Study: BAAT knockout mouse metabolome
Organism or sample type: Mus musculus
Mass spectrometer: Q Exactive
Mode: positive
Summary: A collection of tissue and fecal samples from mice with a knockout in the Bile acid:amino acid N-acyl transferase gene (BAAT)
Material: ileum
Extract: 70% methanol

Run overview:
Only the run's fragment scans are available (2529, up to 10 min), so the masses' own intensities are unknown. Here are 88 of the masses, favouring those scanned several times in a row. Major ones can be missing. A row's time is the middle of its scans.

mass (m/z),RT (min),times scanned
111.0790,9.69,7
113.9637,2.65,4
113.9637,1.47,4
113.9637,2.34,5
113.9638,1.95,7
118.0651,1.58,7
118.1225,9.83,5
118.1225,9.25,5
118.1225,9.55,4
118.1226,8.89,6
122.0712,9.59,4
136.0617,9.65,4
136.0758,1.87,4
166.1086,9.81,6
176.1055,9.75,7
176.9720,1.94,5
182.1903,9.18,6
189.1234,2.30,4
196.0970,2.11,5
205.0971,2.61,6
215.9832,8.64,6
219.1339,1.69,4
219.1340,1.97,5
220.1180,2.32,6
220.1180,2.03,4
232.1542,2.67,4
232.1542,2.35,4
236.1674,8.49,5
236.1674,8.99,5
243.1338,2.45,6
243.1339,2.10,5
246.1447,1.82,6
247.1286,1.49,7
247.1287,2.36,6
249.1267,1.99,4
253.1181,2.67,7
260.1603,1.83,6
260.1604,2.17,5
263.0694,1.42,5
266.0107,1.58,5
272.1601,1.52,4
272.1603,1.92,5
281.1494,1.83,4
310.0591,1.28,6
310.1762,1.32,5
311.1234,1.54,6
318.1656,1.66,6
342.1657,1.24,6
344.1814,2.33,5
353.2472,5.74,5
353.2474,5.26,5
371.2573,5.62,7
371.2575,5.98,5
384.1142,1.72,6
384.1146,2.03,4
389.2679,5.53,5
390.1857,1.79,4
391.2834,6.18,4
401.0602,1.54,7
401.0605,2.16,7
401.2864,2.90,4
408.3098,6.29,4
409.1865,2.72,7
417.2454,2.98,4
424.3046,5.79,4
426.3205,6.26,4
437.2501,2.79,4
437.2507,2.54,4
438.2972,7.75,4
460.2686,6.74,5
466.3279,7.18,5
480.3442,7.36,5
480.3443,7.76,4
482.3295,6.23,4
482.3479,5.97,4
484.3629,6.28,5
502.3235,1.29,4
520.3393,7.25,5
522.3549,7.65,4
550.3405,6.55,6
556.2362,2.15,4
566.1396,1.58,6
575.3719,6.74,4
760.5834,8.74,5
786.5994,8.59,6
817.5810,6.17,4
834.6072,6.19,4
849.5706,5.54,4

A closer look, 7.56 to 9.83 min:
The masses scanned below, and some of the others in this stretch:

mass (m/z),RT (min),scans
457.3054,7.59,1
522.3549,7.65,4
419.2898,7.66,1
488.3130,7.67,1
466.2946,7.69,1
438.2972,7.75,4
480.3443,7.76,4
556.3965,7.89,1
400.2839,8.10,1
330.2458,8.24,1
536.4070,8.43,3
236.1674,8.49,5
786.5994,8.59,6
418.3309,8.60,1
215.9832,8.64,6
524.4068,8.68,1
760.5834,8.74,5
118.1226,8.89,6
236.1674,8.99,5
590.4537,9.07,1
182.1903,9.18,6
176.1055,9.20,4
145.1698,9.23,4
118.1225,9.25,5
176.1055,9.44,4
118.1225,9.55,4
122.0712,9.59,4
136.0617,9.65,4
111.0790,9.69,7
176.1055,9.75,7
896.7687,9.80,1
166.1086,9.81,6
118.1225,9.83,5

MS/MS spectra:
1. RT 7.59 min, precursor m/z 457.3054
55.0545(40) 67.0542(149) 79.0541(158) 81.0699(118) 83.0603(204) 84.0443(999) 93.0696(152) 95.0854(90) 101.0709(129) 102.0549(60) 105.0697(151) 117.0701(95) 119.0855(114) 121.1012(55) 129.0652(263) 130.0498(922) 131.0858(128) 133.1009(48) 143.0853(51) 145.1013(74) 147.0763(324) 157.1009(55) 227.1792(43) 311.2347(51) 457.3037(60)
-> Likely formula C27H40N2O4 ([M+H]+, ion C27H41N2O4+).
Peak formulas, by exact mass:
  55.0545 C4H7+
  67.0542 C5H7+
  79.0541 C6H7+
  81.0699 C6H9+
  83.0603 C4H7N2+
  84.0443 C4H6NO+
  93.0696 C7H9+
  95.0854 C7H11+
  101.0709 C4H9N2O+
  102.0549 C4H8NO2+
  105.0697 C8H9+
  117.0701 C9H9+
  119.0855 C9H11+
  121.1012 C9H13+
  129.0652 C5H9N2O2+
  130.0498 C5H8NO3+
  131.0858 C10H11+
  133.1009 C10H13+
  143.0853 C11H11+
  145.1013 C11H13+
  147.0763 C5H11N2O3+
  157.1009 C12H13+
  227.1792 C17H23+
  457.3037 precursor

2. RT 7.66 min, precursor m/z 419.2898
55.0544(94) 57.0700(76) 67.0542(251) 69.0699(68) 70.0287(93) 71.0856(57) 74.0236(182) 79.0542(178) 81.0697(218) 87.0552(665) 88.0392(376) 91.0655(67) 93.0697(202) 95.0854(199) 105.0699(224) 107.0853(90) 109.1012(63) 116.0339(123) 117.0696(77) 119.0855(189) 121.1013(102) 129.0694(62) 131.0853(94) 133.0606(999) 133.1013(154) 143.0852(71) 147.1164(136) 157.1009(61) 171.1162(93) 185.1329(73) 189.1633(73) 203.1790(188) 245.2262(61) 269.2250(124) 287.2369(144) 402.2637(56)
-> [M+H]+ of C24H38N2O4. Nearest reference: FA 20:4 amide of asparagine; the fit is partial.
Peak formulas, by exact mass:
  79.0542 C6H7+
  81.0697 C6H9+
  87.0552 C3H7N2O+
  88.0392 C3H6NO2+
  93.0697 C7H9+
  95.0854 C7H11+
  105.0699 C8H9+
  107.0853 C8H11+
  109.1012 C8H13+
  116.0339 C4H6NO3+
  117.0696 C9H9+
  119.0855 C9H11+
  121.1013 C9H13+
  129.0694 C10H9+
  131.0853 C10H11+
  133.0606 C4H9N2O3+
  133.1013 C10H13+
  143.0852 C11H11+
  147.1164 C11H15+
  157.1009 C12H13+
  171.1162 C13H15+
  185.1329 C14H17+
  189.1633 C14H21+
  203.1790 C15H23+
  245.2262 C18H29+
  287.2369 C20H31O+

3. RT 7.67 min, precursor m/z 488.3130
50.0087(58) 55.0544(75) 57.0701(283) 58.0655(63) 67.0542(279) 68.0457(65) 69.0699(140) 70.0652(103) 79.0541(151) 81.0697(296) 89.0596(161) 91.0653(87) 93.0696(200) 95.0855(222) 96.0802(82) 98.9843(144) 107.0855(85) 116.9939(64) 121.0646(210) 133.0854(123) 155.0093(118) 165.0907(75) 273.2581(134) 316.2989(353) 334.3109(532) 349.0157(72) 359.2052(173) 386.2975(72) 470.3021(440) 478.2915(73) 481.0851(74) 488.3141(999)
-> Ion formula probably C25H47NO6P+.
Peak formulas, by exact mass:
  55.0544 C4H7+
  57.0701 C4H9+
  58.0655 C3H8N+
  67.0542 C5H7+
  69.0699 C5H9+
  70.0652 C4H8N+
  79.0541 C6H7+
  81.0697 C6H9+
  93.0696 C7H9+
  95.0855 C7H11+
  96.0802 C6H10N+
  98.9843 H4O4P+
  107.0855 C8H11+
  121.0646 C8H9O+
  155.0093 C3H8O5P+
  165.0907 C10H13O2+
  273.2581 C20H33+
  316.2989 C22H38N+
  334.3109 C22H40NO+
  470.3021 C25H45NO5P+ loss of H2O
  488.3141 precursor

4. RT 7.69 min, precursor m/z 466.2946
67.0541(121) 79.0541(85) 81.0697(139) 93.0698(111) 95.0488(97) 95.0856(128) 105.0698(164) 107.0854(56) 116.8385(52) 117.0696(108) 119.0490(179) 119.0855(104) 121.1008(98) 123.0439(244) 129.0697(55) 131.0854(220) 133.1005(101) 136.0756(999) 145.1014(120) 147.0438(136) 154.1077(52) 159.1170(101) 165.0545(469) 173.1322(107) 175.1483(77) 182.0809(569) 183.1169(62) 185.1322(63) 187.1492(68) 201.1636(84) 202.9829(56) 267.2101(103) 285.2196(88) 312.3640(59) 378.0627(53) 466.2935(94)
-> C29H39NO4, [M+H]+: FA 20:5 amide of tyrosine or an isomer (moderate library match).
Peak formulas, by exact mass:
  79.0541 C6H7+
  81.0697 C6H9+
  93.0698 C7H9+
  95.0488 C6H7O+
  95.0856 C7H11+
  105.0698 C8H9+
  107.0854 C8H11+
  117.0696 C9H9+
  119.0490 C8H7O+
  119.0855 C9H11+
  121.1008 C9H13+
  123.0439 C7H7O2+
  129.0697 C10H9+
  131.0854 C10H11+
  133.1005 C10H13+
  136.0756 C8H10NO+
  145.1014 C11H13+
  147.0438 C9H7O2+
  159.1170 C12H15+
  165.0545 C9H9O3+
  173.1322 C13H17+
  175.1483 C13H19+
  182.0809 C9H12NO3+
  183.1169 C14H15+
  185.1322 C14H17+
  201.1636 C15H21+
  267.2101 C20H27+
  466.2935 precursor

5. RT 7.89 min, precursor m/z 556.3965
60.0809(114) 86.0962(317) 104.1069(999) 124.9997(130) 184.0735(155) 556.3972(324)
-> Composition C27H59NO8P+; not identified further. Another ion of the same compound would help confirm this.
Peak formulas, by exact mass:
  60.0809 C3H10N+
  86.0962 C5H12N+
  104.1069 C5H14NO+
  124.9997 C2H6O4P+
  184.0735 C5H15NO4P+
  556.3972 precursor

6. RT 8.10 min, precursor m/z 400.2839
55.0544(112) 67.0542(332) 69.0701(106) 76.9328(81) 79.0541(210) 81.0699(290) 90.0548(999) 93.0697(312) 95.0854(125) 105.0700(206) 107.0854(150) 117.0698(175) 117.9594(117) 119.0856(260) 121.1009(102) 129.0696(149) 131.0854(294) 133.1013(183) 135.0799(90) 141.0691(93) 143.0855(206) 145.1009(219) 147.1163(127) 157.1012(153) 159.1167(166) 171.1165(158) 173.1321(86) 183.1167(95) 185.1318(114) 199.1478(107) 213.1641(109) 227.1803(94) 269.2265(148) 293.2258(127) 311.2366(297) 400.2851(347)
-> Composition C25H38NO3+; not identified further.
Peak formulas, by exact mass:
  55.0544 C4H7+
  67.0542 C5H7+
  69.0701 C5H9+
  79.0541 C6H7+
  81.0699 C6H9+
  90.0548 C3H8NO2+
  93.0697 C7H9+
  95.0854 C7H11+
  105.0700 C8H9+
  107.0854 C8H11+
  117.0698 C9H9+
  119.0856 C9H11+
  121.1009 C9H13+
  129.0696 C10H9+
  131.0854 C10H11+
  133.1013 C10H13+
  135.0799 C9H11O+
  141.0691 C11H9+
  143.0855 C11H11+
  145.1009 C11H13+
  147.1163 C11H15+
  157.1012 C12H13+
  159.1167 C12H15+
  171.1165 C13H15+
  173.1321 C13H17+
  183.1167 C14H15+
  185.1318 C14H17+
  199.1478 C15H19+
  213.1641 C16H21+
  269.2265 C20H29+
  293.2258 C22H29+
  311.2366 C22H31O+ loss of C3H7NO2
  400.2851 precursor

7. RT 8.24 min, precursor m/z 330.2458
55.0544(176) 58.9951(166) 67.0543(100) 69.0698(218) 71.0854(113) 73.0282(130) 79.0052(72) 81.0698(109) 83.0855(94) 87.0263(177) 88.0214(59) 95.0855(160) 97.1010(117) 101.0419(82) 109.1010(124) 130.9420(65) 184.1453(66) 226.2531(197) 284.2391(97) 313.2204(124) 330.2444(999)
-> Likely formula C18H35NO2S ([M+H]+, ion C18H36NO2S+).
Candidates for C18H35NO2S [M+H]+, with the chance of each:
  CCCCCCCCCCCCCCC1NC(C(=O)O)CS1 (in silico) 21%
  not listed 79%
Peak formulas, by exact mass:
  55.0544 C4H7+
  58.9951 C2H3S+
  67.0543 C5H7+
  69.0698 C5H9+
  71.0854 C5H11+
  73.0282 C3H5O2+
  81.0698 C6H9+
  83.0855 C6H11+
  87.0263 C4H7S+
  88.0214 C3H6NS+
  95.0855 C7H11+
  97.1010 C7H13+
  101.0419 C5H9S+
  109.1010 C8H13+
  226.2531 C15H32N+
  313.2204 C18H33O2S+ loss of NH3
  330.2444 precursor

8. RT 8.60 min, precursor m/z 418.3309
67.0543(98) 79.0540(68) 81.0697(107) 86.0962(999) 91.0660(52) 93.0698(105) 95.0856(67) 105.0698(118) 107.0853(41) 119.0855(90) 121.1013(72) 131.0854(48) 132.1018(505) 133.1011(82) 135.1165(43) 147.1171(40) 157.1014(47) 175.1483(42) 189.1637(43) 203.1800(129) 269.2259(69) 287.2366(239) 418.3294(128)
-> Likely formula C26H43NO3 ([M+H]+, ion C26H44NO3+).
Peak formulas, by exact mass:
  67.0543 C5H7+
  79.0540 C6H7+
  81.0697 C6H9+
  86.0962 C5H12N+
  93.0698 C7H9+
  95.0856 C7H11+
  105.0698 C8H9+
  107.0853 C8H11+
  119.0855 C9H11+
  121.1013 C9H13+
  131.0854 C10H11+
  132.1018 C6H14NO2+
  133.1011 C10H13+
  135.1165 C10H15+
  147.1171 C11H15+
  157.1014 C12H13+
  175.1483 C13H19+
  189.1637 C14H21+
  203.1800 C15H23+
  269.2259 C20H29+
  287.2366 C20H31O+
  418.3294 precursor

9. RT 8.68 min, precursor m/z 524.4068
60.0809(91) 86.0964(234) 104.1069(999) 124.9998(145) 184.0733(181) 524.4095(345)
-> Composition C27H59NO6P+; not identified further. Class: Glycerophospholipids.
Peak formulas, by exact mass:
  60.0809 C3H10N+
  86.0964 C5H12N+
  104.1069 C5H14NO+
  124.9998 C2H6O4P+
  184.0733 C5H15NO4P+
  524.4095 precursor

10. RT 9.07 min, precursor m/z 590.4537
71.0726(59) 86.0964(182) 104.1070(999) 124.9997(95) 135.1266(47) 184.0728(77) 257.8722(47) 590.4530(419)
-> A weak lead: LPC O-24:2, C32H64NO6P, [M+H]+.
Peak formulas, by exact mass:
  86.0964 C5H12N+
  104.1070 C5H14NO+
  124.9997 C2H6O4P+
  184.0728 C5H15NO4P+
  590.4530 precursor

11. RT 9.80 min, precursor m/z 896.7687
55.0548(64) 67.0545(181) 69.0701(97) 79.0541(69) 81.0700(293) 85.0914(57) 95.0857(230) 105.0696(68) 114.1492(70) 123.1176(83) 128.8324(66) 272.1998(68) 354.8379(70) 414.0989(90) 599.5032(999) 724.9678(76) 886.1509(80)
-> [M+NH4]+ of TG 54:6, C57H98O6 (rule-based lipid annotation). Sum composition; the individual chains are not resolved.
Peak formulas, by exact mass:
  55.0548 C4H7+
  67.0545 C5H7+
  69.0701 C5H9+
  79.0541 C6H7+
  81.0700 C6H9+
  95.0857 C7H11+
  105.0696 C8H9+
  123.1176 C9H15+
  272.1998 C18H26NO+
  599.5032 C39H67O4+

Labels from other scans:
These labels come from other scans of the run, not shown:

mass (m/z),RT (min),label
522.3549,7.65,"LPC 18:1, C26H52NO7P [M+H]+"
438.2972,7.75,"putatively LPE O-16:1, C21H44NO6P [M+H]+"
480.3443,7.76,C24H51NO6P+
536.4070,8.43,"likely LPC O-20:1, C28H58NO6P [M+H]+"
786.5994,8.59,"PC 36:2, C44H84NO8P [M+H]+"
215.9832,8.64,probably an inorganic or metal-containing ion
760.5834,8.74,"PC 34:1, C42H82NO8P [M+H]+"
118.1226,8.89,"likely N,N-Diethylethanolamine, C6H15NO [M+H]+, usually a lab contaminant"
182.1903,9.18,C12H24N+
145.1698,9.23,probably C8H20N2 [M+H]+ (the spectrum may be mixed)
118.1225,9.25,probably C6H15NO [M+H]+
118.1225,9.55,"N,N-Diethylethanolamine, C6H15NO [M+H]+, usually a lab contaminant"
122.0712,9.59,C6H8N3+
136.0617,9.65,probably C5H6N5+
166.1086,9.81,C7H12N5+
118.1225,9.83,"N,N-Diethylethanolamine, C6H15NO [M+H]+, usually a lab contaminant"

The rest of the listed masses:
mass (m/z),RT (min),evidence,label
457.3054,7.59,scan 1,probably C27H40N2O4 [M+H]+
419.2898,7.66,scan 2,"tentatively FA 20:4 amide of asparagine or an isomer, C24H38N2O4 [M+H]+"
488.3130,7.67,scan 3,tentatively C25H47NO6P+
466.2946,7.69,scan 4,"tentatively FA 20:5 amide of tyrosine or an isomer, C29H39NO4 [M+H]+"
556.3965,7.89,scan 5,probably C27H59NO8P+
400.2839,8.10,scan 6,C25H38NO3+
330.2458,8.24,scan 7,probably C18H35NO2S [M+H]+
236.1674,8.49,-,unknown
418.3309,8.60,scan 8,probably C26H43NO3 [M+H]+
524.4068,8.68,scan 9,C27H59NO6P+
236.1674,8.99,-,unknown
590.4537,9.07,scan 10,"tentatively LPC O-24:2, C32H64NO6P [M+H]+"
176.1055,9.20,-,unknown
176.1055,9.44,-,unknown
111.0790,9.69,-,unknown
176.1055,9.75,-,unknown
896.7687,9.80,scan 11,"TG 54:6, C57H98O6 [M+NH4]+"